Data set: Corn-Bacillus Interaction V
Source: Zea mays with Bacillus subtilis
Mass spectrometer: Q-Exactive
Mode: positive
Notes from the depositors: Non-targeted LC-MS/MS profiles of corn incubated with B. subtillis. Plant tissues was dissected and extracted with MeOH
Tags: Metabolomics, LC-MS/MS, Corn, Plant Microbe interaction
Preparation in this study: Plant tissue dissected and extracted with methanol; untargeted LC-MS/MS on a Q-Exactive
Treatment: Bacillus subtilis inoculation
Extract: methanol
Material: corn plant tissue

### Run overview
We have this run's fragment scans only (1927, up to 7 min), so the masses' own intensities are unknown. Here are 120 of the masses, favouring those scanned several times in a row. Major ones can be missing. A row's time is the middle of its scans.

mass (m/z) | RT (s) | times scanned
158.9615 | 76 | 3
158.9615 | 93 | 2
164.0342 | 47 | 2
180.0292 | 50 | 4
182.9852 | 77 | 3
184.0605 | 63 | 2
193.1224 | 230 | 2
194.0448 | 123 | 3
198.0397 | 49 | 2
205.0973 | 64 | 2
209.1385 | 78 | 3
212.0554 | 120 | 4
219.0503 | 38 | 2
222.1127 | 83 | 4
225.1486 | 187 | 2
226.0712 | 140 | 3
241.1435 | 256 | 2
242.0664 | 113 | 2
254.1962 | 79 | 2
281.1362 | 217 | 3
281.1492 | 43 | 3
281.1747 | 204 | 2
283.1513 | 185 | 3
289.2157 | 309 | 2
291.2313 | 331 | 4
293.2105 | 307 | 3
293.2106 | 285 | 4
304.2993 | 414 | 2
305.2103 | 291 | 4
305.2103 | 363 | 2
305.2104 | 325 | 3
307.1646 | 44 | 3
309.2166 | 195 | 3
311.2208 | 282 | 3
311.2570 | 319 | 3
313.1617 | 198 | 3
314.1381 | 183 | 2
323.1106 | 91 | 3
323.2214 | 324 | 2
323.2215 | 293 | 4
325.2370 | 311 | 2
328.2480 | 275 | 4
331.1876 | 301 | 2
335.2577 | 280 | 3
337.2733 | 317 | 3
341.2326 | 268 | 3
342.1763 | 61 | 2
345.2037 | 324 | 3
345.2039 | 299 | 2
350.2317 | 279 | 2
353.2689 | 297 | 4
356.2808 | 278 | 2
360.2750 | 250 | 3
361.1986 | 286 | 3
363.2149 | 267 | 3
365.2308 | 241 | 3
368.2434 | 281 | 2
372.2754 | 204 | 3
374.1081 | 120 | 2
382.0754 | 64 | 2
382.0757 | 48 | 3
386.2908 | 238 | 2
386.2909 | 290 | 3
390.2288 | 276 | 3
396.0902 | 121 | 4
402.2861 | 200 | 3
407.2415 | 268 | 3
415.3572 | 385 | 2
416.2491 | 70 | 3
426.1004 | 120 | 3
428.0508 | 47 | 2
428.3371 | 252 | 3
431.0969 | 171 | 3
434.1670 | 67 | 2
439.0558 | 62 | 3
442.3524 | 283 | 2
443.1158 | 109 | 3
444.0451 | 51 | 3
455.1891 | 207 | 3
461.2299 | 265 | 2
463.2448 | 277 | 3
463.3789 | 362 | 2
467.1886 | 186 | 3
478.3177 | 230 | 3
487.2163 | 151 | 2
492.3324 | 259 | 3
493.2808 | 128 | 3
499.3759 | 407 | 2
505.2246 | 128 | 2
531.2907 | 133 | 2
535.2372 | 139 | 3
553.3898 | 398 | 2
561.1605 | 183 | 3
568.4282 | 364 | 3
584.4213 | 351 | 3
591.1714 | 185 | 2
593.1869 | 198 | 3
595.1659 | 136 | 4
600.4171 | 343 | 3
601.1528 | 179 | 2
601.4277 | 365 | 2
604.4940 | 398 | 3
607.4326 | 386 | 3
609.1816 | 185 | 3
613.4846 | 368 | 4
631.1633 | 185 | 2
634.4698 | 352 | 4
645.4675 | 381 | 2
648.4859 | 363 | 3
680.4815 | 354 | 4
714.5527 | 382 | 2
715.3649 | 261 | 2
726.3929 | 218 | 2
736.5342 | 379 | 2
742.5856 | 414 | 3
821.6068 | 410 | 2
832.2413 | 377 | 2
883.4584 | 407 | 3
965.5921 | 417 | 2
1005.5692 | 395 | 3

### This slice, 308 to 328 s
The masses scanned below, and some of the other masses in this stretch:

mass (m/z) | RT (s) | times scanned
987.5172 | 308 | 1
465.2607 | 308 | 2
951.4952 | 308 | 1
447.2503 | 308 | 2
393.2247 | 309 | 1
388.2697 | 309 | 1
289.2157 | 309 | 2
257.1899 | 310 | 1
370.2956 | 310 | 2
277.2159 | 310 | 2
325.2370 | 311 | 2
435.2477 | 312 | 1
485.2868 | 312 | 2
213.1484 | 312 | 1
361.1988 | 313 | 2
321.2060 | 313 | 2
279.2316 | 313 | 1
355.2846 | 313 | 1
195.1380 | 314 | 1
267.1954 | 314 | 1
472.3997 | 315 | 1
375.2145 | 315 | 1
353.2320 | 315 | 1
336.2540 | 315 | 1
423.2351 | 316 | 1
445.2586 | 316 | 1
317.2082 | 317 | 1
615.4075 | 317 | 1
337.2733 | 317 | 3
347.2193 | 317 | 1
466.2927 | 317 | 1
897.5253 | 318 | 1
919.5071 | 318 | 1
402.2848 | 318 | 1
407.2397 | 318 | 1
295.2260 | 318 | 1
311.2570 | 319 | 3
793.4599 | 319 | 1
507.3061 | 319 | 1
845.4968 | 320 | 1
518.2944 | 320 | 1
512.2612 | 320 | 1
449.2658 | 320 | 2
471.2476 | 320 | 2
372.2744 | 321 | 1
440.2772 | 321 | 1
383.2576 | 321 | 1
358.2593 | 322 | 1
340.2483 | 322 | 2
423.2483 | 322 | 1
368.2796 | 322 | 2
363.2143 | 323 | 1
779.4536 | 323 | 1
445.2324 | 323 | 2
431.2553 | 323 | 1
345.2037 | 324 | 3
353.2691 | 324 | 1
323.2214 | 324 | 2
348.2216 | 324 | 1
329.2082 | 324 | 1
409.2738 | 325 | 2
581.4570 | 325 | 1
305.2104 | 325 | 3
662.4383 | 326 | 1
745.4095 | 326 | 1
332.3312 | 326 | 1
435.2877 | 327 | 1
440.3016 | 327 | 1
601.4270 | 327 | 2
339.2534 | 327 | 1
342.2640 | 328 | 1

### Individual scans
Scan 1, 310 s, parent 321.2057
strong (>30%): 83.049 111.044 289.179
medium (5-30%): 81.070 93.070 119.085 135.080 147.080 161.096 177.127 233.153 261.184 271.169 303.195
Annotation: Composition C19H29O4+; not identified further. (p = 1.00).
Assigned peaks: 81.070: C6H9+ | 83.049: C5H7O+ | 93.070: C7H9+ | 111.044: C6H7O2+ | 119.085: C9H11+ | 135.080: C9H11O+ | 147.080: C10H11O+ | 161.096: C11H13O+ | 177.127: C12H17O+ | 233.153: C15H21O2+ (C4H8O2 lost) | 261.184: C17H25O2+ (C2H4O2 lost) | 271.169: C18H23O2+ | 289.179: C18H25O3+ (CH4O lost) | 303.195: C19H27O3+ (H2O lost)

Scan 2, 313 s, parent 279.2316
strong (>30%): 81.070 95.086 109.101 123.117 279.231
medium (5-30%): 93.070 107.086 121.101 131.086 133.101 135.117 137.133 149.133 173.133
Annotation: FA 18:3, C18H30O2, [M+H]+ (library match). Belongs to fatty acid.
Assigned peaks: 81.070: C6H9+ | 93.070: C7H9+ | 95.086: C7H11+ | 107.086: C8H11+ | 109.101: C8H13+ | 123.117: C9H15+ | 131.086: C10H11+ | 135.117: C10H15+ | 137.133: C10H17+ | 149.133: C11H17+ | 279.231: C18H31O2+ (precursor)

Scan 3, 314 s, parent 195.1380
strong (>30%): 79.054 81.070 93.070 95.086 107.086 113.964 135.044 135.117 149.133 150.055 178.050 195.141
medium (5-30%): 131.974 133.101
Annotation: Composition C12H19O2+; not identified further. (p = 1.00).
Assigned peaks: 79.054: C6H7+ | 81.070: C6H9+ | 93.070: C7H9+ | 95.086: C7H11+ | 107.086: C8H11+ (C4H8O2 lost) | 135.117: C10H15+ (C2H4O2 lost) | 149.133: C11H17+ (CH2O2 lost)

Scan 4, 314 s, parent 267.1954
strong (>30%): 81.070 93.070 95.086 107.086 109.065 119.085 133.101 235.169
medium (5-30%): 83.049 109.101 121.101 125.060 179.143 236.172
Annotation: A weak lead: FA 15:3;O methyl ester, C16H26O3, [M+H]+. (p = 0.56).
Assigned peaks: 81.070: C6H9+ | 83.049: C5H7O+ | 93.070: C7H9+ | 95.086: C7H11+ | 107.086: C8H11+ | 109.065: C7H9O+ | 109.101: C8H13+ | 119.085: C9H11+ | 125.060: C7H9O2+ | 179.143: C12H19O+ (C4H8O2 lost) | 235.169: C15H23O2+ (CH4O lost)

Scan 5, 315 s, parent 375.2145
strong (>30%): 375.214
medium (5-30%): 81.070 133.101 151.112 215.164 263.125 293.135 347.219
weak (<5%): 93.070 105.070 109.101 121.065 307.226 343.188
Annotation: Ion formula probably C20H32NaO5+. (p = 0.75).
Assigned peaks: 81.070: C6H9+ | 93.070: C7H9+ | 105.070: C8H9+ | 109.101: C8H13+ | 121.065: C8H9O+ | 151.112: C10H15O+ | 215.164: C12H23O3+ | 263.125: C13H20NaO4+ | 293.135: C14H22NaO5+ (C6H10 lost) | 343.188: C19H28NaO4+ (CH4O lost) | 347.219: C19H32NaO4+ (CO lost) | 375.214: C20H32NaO5+ (precursor)

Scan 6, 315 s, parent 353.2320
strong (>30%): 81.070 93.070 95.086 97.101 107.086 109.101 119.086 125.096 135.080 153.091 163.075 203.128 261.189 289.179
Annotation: C20H33O5+; most likely C20H32O5 as [M+H]+. No structure assigned. A better scan would help confirm this. (p = 0.82).
Assigned peaks: 81.070: C6H9+ | 93.070: C7H9+ | 95.086: C7H11+ | 97.101: C7H13+ | 107.086: C8H11+ | 109.101: C8H13+ | 119.086: C9H11+ | 125.096: C8H13O+ | 135.080: C9H11O+ | 153.091: C9H13O2+ | 163.075: C10H11O2+ | 203.128: C10H19O4+ | 289.179: C18H25O3+

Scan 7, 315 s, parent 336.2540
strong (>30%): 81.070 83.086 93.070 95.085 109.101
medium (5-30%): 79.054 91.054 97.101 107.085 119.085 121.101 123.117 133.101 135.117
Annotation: Composition C20H34NO3+; not identified further. (p = 1.00).
Assigned peaks: 79.054: C6H7+ | 81.070: C6H9+ | 83.086: C6H11+ | 91.054: C7H7+ | 93.070: C7H9+ | 95.085: C7H11+ | 97.101: C7H13+ | 107.085: C8H11+ | 109.101: C8H13+ | 119.085: C9H11+ | 123.117: C9H15+ | 135.117: C10H15+

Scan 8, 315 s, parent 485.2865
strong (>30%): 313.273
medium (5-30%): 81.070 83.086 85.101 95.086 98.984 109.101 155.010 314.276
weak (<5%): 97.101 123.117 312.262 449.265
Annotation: Tentative: LPG 16:0 (C22H45O9P, [M+H]+). Class: lysophosphatidylglycerol.
Assigned peaks: 109.101: C8H13+ | 155.010: C3H8O5P+ | 313.273: C19H37O3+ | 449.265: C22H42O7P+ (2 H2O lost)

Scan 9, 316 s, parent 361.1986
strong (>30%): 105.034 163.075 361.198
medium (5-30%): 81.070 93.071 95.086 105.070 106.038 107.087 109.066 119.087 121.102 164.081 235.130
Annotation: C19H30NaO5+; most likely C19H30O5 as [M+Na]+. No structure assigned. (p = 0.75).
Assigned peaks: 81.070: C6H9+ | 93.071: C7H9+ | 95.086: C7H11+ | 105.034: C7H5O+ | 105.070: C8H9+ | 109.066: C7H9O+ | 163.075: C10H11O2+ | 235.130: C12H20NaO3+ | 361.198: C19H30NaO5+ (precursor)

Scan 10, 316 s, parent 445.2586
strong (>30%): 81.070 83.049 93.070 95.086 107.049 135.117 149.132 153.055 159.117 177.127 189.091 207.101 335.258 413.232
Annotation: Composition C26H37O6+; not identified further. (p = 0.94).
Assigned peaks: 81.070: C6H9+ | 83.049: C5H7O+ | 93.070: C7H9+ | 95.086: C7H11+ | 107.049: C7H7O+ | 135.117: C10H15+ | 149.132: C11H17+ | 153.055: C8H9O3+ | 159.117: C12H15+ | 177.127: C12H17O+ | 189.091: C12H13O2+ | 207.101: C12H15O3+ | 413.232: C25H33O5+ (CH4O lost)

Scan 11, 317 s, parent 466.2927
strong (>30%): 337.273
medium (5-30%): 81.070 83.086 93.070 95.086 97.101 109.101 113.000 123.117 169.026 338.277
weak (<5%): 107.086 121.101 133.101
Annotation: [M+NH4]+ of C22H41O7P; a weak lead is CCCCCC=CCC=CCCCCCCCC(=O)OCC(O)COP(=O)(O)OC or something close to it. (p = 0.52). Class: Glycerophospholipids.
Assigned peaks: 81.070: C6H9+ | 83.086: C6H11+ | 93.070: C7H9+ | 95.086: C7H11+ | 97.101: C7H13+ | 107.086: C8H11+ | 109.101: C8H13+ | 113.000: CH6O4P+ | 123.117: C9H15+ | 169.026: C4H10O5P+ | 337.273: C21H37O3+

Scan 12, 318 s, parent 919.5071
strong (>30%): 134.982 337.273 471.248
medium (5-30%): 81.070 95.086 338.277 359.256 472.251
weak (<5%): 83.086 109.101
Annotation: Appears at about the same time as scan 11, and the two masses fit one molecule, C22H41O7P, as [M+NH4]+ there and [2M+Na]+ here. So this ion is probably C44H82NaO14P2+.
Assigned peaks: 81.070: C6H9+ | 95.086: C7H11+ | 134.982: CH5NaO4P+ | 359.256: C21H36NaO3+

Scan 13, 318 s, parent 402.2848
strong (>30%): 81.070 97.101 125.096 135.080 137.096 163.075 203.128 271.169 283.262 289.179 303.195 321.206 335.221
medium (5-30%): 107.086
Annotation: C21H40NO6+; most likely C21H36O6 as [M+NH4]+. No structure assigned. (p = 0.97).
Assigned peaks: 81.070: C6H9+ | 97.101: C7H13+ | 107.086: C8H11+ | 125.096: C8H13O+ | 135.080: C9H11O+ | 137.096: C9H13O+ | 163.075: C10H11O2+ | 203.128: C10H19O4+ | 271.169: C18H23O2+ | 283.262: C18H35O2+ | 289.179: C18H25O3+ | 303.195: C19H27O3+ | 321.206: C19H29O4+ | 335.221: C20H31O4+

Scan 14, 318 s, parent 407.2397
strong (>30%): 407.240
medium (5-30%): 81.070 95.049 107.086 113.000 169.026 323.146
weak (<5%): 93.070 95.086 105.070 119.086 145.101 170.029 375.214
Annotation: Elutes with scan 13, and the two masses fit one molecule, C21H36O6, as [M+NH4]+ there and [M+Na]+ here. So this ion is probably C21H36NaO6+.
Assigned peaks: 81.070: C6H9+ | 93.070: C7H9+ | 95.049: C6H7O+ | 95.086: C7H11+ | 105.070: C8H9+ | 107.086: C8H11+ | 119.086: C9H11+ | 145.101: C11H13+ | 323.146: C15H24NaO6+ (C6H12 lost) | 375.214: C20H32NaO5+ (CH4O lost) | 407.240: C21H36NaO6+ (precursor)

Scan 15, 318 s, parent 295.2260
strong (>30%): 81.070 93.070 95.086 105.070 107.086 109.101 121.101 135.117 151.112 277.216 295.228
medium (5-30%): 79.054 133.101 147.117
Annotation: Composition C18H31O3+; not identified further. (p = 1.00).
Assigned peaks: 79.054: C6H7+ | 81.070: C6H9+ | 93.070: C7H9+ | 95.086: C7H11+ | 105.070: C8H9+ | 107.086: C8H11+ | 109.101: C8H13+ | 135.117: C10H15+ | 147.117: C11H15+ | 151.112: C10H15O+ | 277.216: C18H29O2+ (H2O lost) | 295.228: C18H31O3+ (precursor)

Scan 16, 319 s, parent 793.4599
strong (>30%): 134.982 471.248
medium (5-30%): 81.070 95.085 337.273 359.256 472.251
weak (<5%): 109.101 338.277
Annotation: By mass alone: 95.085 C7H11+, 81.070 C6H9+.

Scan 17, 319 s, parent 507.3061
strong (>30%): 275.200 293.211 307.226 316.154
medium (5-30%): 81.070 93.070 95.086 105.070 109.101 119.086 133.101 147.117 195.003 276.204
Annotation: C27H43N2O7+; most likely C27H39NO7 as [M+NH4]+. No structure assigned. (p = 0.76).
Assigned peaks: 81.070: C6H9+ | 93.070: C7H9+ | 95.086: C7H11+ | 105.070: C8H9+ | 109.101: C8H13+ | 119.086: C9H11+ | 147.117: C11H15+ | 275.200: C18H27O2+ | 293.211: C18H29O3+ | 307.226: C19H31O3+ | 316.154: C18H22NO4+

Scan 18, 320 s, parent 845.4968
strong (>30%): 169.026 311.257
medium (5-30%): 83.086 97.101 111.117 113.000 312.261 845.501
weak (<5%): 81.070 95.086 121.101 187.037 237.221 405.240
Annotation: Ion formula probably C40H79O14P2+. This ion alone may not settle the call. (p = 0.68).
Assigned peaks: 83.086: C6H11+ | 97.101: C7H13+ | 111.117: C8H15+ | 113.000: CH6O4P+ | 169.026: C4H10O5P+ | 187.037: C4H12O6P+ | 311.257: C19H35O3+ | 845.501: C40H79O14P2+ (precursor)

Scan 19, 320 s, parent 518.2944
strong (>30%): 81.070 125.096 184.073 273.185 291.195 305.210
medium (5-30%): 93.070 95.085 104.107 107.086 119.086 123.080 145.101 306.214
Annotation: By mass alone: 145.101 C11H13+, 119.086 C9H11+, 107.086 C8H11+, 104.107 C5H14NO+, 95.085 C7H11+, 93.070 C7H9+, 81.070 C6H9+. Possible markers: 104.107 (choline).

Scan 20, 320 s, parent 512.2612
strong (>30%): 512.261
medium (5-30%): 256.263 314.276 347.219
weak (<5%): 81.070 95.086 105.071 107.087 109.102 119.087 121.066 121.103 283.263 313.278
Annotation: Appears at about the same time as scan 17, and together they fit one molecule, C27H39NO7, as [M+NH4]+ there and [M+Na]+ here. That would make the ion C27H39NNaO7+.
Assigned peaks: 81.070: C6H9+ | 95.086: C7H11+ | 256.263: C16H34NO+ | 283.263: C18H35O2+ | 313.278: C22H35N+• | 347.219: C19H32NaO4+ | 512.261: C27H39NNaO7+ (precursor)

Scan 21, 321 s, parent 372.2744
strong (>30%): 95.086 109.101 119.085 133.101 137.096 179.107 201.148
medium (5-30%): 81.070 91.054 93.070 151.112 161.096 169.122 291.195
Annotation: C20H38NO5+; most likely C20H34O5 as [M+NH4]+. No structure assigned. (p = 0.97).
Assigned peaks: 81.070: C6H9+ | 91.054: C7H7+ | 93.070: C7H9+ | 95.086: C7H11+ | 109.101: C8H13+ | 119.085: C9H11+ | 137.096: C9H13O+ | 151.112: C10H15O+ | 161.096: C11H13O+ | 169.122: C10H17O2+ | 179.107: C11H15O2+ | 201.148: C11H21O3+ | 291.195: C18H27O3+

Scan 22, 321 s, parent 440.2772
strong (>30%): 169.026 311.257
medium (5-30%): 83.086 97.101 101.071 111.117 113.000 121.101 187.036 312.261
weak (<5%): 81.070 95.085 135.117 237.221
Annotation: C20H43NO7P+; most likely C20H39O7P as [M+NH4]+. No structure assigned. (p = 0.93). Class: Glycerophospholipids.
Candidates for C20H39O7P [M+NH4]+, with the chance of each: CCCCCCC=CCCCCCCCC(=O)OCC(O)COP(=O)(O)OC (in silico) (19%) | not listed (81%)
Assigned peaks: 81.070: C6H9+ | 83.086: C6H11+ | 97.101: C7H13+ | 111.117: C8H15+ | 113.000: CH6O4P+ | 169.026: C4H10O5P+ | 187.036: C4H12O6P+ | 237.221: C16H29O+ | 311.257: C19H35O3+

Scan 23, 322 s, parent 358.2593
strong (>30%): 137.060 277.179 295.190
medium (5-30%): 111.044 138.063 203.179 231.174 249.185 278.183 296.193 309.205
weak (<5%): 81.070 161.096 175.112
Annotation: C19H36NO5+; most likely C19H32O5 as [M+NH4]+. No structure assigned. (p = 0.99).
Candidates for C19H32O5 [M+NH4]+, with the chance of each: COC(=O)CCCCCCCCCCC1(OC)OC(=O)C(C)=C1C (38%) | not listed (62%)
Assigned peaks: 81.070: C6H9+ | 111.044: C6H7O2+ | 137.060: C8H9O2+ | 231.174: C16H23O+ | 249.185: C16H25O2+ | 277.179: C17H25O3+ | 295.190: C17H27O4+ | 309.205: C18H29O4+

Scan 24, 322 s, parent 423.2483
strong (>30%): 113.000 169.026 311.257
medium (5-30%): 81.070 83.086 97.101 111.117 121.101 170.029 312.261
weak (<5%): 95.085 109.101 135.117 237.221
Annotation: Comes out with scan 22, and together they fit one molecule, C20H39O7P, as [M+NH4]+ there and [M+H]+ here. That would make the ion C20H40O7P+.
Candidates for C20H39O7P [M+H]+, with the chance of each: CCCCCCC=CCCCCCCCC(=O)OCC(O)COP(=O)(O)OC (in silico) (18%) | not listed (82%)
Assigned peaks: 81.070: C6H9+ | 83.086: C6H11+ | 97.101: C7H13+ | 111.117: C8H15+ | 113.000: CH6O4P+ | 135.117: C10H15+ | 169.026: C4H10O5P+ | 237.221: C16H29O+ | 311.257: C19H35O3+

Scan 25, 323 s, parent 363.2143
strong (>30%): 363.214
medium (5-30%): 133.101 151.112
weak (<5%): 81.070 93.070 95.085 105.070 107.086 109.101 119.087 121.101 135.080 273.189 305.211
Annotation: Appears at about the same time as scan 23, and together they fit one molecule, C19H32O5, as [M+NH4]+ there and [M+Na]+ here. So this ion is probably C19H32NaO5+.
Assigned peaks: 81.070: C6H9+ | 93.070: C7H9+ | 95.085: C7H11+ | 105.070: C8H9+ | 107.086: C8H11+ | 109.101: C8H13+ | 135.080: C9H11O+ | 151.112: C10H15O+ | 305.211: C19H29O3+ | 363.214: C19H32NaO5+ (precursor)

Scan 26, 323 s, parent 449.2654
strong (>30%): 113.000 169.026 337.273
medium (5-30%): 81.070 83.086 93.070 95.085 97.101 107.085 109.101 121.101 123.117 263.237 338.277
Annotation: Elutes with scan 11, and the two masses fit one molecule, C22H41O7P, as [M+NH4]+ there and [M+H]+ here. That would make the ion C22H42O7P+.
Candidates for C22H41O7P [M+H]+, with the chance of each: CCCCCC=CCC=CCCCCCCCC(=O)OCC(O)COP(=O)(O)OC (44%) | CCCCCC=CCC=CCCCCCCCC(=O)OC(CO)COP(=O)(O)OC (in silico) (5%) | not listed (51%)
Assigned peaks: 81.070: C6H9+ | 83.086: C6H11+ | 93.070: C7H9+ | 95.085: C7H11+ | 97.101: C7H13+ | 107.085: C8H11+ | 109.101: C8H13+ | 113.000: CH6O4P+ | 123.117: C9H15+ | 169.026: C4H10O5P+ | 263.237: C18H31O+ | 337.273: C21H37O3+

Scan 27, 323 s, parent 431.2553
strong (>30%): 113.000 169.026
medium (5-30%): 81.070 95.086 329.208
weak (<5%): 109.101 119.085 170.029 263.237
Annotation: Composition C22H40O6P+; not identified further. This ion alone may not settle the call. (p = 0.96).
Assigned peaks: 81.070: C6H9+ | 95.086: C7H11+ | 113.000: CH6O4P+ | 119.085: C9H11+ | 169.026: C4H10O5P+ | 329.208: C14H34O6P+

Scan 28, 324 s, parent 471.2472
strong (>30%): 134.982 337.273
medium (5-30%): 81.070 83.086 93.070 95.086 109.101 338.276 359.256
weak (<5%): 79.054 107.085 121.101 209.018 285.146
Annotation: Elutes with scan 11, and the two masses fit one molecule, C22H41O7P, as [M+NH4]+ there and [M+Na]+ here. That would make the ion C22H41NaO7P+.
Candidates for C22H41O7P [M+Na]+, with the chance of each: CCCCCC=CCC=CCCCCCCCC(=O)OCC(O)COP(=O)(O)OC (43%) | CCCCCC=CCC=CCCCCCCCC(=O)OC(CO)COP(=O)(O)OC (in silico) (6%) | not listed (51%)
Assigned peaks: 79.054: C6H7+ | 81.070: C6H9+ | 83.086: C6H11+ | 93.070: C7H9+ | 95.086: C7H11+ | 107.085: C8H11+ | 109.101: C8H13+ | 134.982: CH5NaO4P+ | 209.018: C4H11NaO6P+ | 285.146: C11H26O6P+ | 359.256: C21H36NaO3+

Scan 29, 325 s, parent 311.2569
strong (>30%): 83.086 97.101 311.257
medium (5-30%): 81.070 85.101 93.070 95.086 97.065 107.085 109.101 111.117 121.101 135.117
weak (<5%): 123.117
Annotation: Composition C19H35O3+; not identified further. (p = 1.00). Class: Glycerolipids.
Assigned peaks: 81.070: C6H9+ | 83.086: C6H11+ | 85.101: C6H13+ | 93.070: C7H9+ | 95.086: C7H11+ | 97.065: C6H9O+ | 97.101: C7H13+ | 107.085: C8H11+ | 109.101: C8H13+ | 111.117: C8H15+ | 123.117: C9H15+ | 135.117: C10H15+ | 311.257: C19H35O3+ (precursor)

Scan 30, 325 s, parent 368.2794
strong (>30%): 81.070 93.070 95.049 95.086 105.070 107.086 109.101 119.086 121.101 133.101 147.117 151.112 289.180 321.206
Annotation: C21H38NO4+; most likely C21H34O4 as [M+NH4]+. No structure assigned. (p = 0.94).
Assigned peaks: 81.070: C6H9+ | 93.070: C7H9+ | 95.049: C6H7O+ | 95.086: C7H11+ | 105.070: C8H9+ | 107.086: C8H11+ | 109.101: C8H13+ | 119.086: C9H11+ | 147.117: C11H15+ | 151.112: C10H15O+

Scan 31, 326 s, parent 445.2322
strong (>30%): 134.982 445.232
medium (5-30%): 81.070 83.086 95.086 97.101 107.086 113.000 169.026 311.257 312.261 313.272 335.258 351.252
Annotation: Comes out with scan 22, and together they fit one molecule, C20H39O7P, as [M+NH4]+ there and [M+Na]+ here. The ion is then C20H39NaO7P+.
Candidates for C20H39O7P [M+Na]+, with the chance of each: CCCCCCC=CCCCCCCCC(=O)OCC(O)COP(=O)(O)OC (in silico) (12%) | not listed (88%)
Assigned peaks: 81.070: C6H9+ | 83.086: C6H11+ | 95.086: C7H11+ | 97.101: C7H13+ | 107.086: C8H11+ | 134.982: CH5NaO4P+ | 313.272: C19H37O3+ | 351.252: C19H36NaO4+ (CH3O3P lost) | 445.232: C20H39NaO7P+ (precursor)

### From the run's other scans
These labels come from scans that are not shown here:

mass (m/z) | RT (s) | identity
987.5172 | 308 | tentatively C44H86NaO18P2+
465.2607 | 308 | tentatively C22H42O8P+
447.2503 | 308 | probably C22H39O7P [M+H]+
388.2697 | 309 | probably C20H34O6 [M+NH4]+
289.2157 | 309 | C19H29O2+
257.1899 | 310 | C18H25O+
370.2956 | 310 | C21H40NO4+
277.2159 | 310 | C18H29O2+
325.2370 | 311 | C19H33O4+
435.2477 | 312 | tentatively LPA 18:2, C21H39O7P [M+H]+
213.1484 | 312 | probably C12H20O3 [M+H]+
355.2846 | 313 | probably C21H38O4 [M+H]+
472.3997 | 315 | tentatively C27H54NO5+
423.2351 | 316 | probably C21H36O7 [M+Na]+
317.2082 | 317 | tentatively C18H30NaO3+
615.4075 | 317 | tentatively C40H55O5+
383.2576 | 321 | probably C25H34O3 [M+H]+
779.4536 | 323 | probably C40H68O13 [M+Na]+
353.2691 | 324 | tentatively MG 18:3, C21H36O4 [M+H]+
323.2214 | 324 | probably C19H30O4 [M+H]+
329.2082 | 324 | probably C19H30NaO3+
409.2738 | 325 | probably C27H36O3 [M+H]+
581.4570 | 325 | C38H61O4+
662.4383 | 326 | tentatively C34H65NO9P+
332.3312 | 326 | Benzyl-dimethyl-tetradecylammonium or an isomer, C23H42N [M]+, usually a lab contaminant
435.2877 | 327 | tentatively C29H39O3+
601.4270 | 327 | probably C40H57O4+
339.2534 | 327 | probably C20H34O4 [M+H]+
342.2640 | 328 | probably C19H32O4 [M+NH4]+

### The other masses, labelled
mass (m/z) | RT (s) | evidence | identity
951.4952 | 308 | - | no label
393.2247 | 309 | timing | probably [M+Na]+ of the molecule that gives 388.2697 (C20H34O6)
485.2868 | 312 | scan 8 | tentatively LPG 16:0 or an isomer, C22H45O9P [M+H]+
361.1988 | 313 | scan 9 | probably C19H30O5 [M+Na]+
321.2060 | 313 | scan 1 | C19H29O4+
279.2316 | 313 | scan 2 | putatively FA 18:3, C18H30O2 [M+H]+
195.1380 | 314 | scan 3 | C12H19O2+
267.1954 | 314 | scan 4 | tentatively FA 15:3;O methyl ester, C16H26O3 [M+H]+
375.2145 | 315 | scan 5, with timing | probably [M+Na]+ of the molecule that gives 353.2320 (C20H32O5)
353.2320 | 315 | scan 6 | probably C20H32O5 [M+H]+
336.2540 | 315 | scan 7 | C20H34NO3+
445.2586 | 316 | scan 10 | C26H37O6+
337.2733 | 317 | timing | probably [M+H-H2O]+ of the molecule that gives 355.2846 (C21H38O4)
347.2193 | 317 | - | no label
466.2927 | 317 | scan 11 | tentatively CCCCCC=CCC=CCCCCCCCC(=O)OCC(O)COP(=O)(O)OC or an isomer, C22H41O7P [M+NH4]+
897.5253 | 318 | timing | probably [2M+H]+ of the molecule that gives 466.2927 (tentatively CCCCCC=CCC=CCCCCCCCC(=O)OCC(O)COP(=O)(O)OC or an isomer)
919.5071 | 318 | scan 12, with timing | probably [2M+Na]+ of the molecule that gives 466.2927 (tentatively CCCCCC=CCC=CCCCCCCCC(=O)OCC(O)COP(=O)(O)OC or an isomer)
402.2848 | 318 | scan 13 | probably C21H36O6 [M+NH4]+
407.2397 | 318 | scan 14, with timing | probably [M+Na]+ of the molecule that gives 402.2848 (C21H36O6)
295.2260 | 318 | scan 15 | C18H31O3+
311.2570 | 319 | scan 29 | C19H35O3+
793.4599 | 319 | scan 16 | no label
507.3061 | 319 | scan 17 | probably C27H39NO7 [M+NH4]+
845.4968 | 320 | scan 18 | tentatively C40H79O14P2+
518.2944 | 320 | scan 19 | no label
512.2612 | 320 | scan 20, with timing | probably [M+Na]+ of the molecule that gives 507.3061 (C27H39NO7)
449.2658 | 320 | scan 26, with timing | probably [M+H]+ of the molecule that gives 466.2927 (tentatively CCCCCC=CCC=CCCCCCCCC(=O)OCC(O)COP(=O)(O)OC or an isomer)
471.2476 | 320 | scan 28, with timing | probably [M+Na]+ of the molecule that gives 466.2927 (tentatively CCCCCC=CCC=CCCCCCCCC(=O)OCC(O)COP(=O)(O)OC or an isomer)
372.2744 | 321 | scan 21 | probably C20H34O5 [M+NH4]+
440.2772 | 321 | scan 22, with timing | probably [M+NH4]+ of the molecule that gives 423.2483 (C20H39O7P)
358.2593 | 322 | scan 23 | probably C19H32O5 [M+NH4]+
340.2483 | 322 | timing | probably [M+NH4]+ of the molecule that gives 323.2214 (C19H30O4)
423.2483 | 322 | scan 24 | probably C20H39O7P [M+H]+
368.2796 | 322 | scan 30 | probably C21H34O4 [M+NH4]+
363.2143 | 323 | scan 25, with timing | probably [M+Na]+ of the molecule that gives 358.2593 (C19H32O5)
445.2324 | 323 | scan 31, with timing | probably [M+Na]+ of the molecule that gives 423.2483 (C20H39O7P)
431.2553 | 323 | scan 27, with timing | probably C22H40O6P+, though it may just be [M+Na]+ of the molecule that gives 409.2738 (C27H36O3)
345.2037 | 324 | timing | probably [M+Na]+ of the molecule that gives 323.2214 (C19H30O4)
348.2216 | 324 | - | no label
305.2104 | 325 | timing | probably [M+H-H2O]+ of the molecule that gives 323.2214 (C19H30O4)
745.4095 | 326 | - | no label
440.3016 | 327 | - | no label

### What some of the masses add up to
- At 309 s, 2 masses probably come from one molecule, C20H34O6: 388.2697 [M+NH4]+ and 393.2247 [M+Na]+.
- At 313 s, 2 masses probably come from one molecule, C21H38O4: 355.2846 [M+H]+ and 337.2733 [M+H-H2O]+.
- At 315 s, 2 masses probably come from one molecule, C20H32O5: 353.2320 [M+H]+ and 375.2145 [M+Na]+.
- At 317 s, 5 masses probably come from one molecule, tentatively CCCCCC=CCC=CCCCCCCCC(=O)OCC(O)COP(=O)(O)OC or an isomer (C22H41O7P): 466.2927 [M+NH4]+, 449.2658 [M+H]+, 471.2476 [M+Na]+, 897.5253 [2M+H]+ and 919.5071 [2M+Na]+.
- At 318 s, 2 masses probably come from one molecule, C21H36O6: 402.2848 [M+NH4]+ and 407.2397 [M+Na]+.
- At 319 s, 2 masses probably come from one molecule, C27H39NO7: 507.3061 [M+NH4]+ and 512.2612 [M+Na]+.
- At 322 s, 2 masses probably come from one molecule, C19H32O5: 358.2593 [M+NH4]+ and 363.2143 [M+Na]+.
- At 322 s, 3 masses probably come from one molecule, C20H39O7P: 423.2483 [M+H]+, 445.2324 [M+Na]+ and 440.2772 [M+NH4]+.
- At 324 s, 4 masses probably come from one molecule, C19H30O4: 323.2214 [M+H]+, 345.2037 [M+Na]+, 340.2483 [M+NH4]+ and 305.2104 [M+H-H2O]+.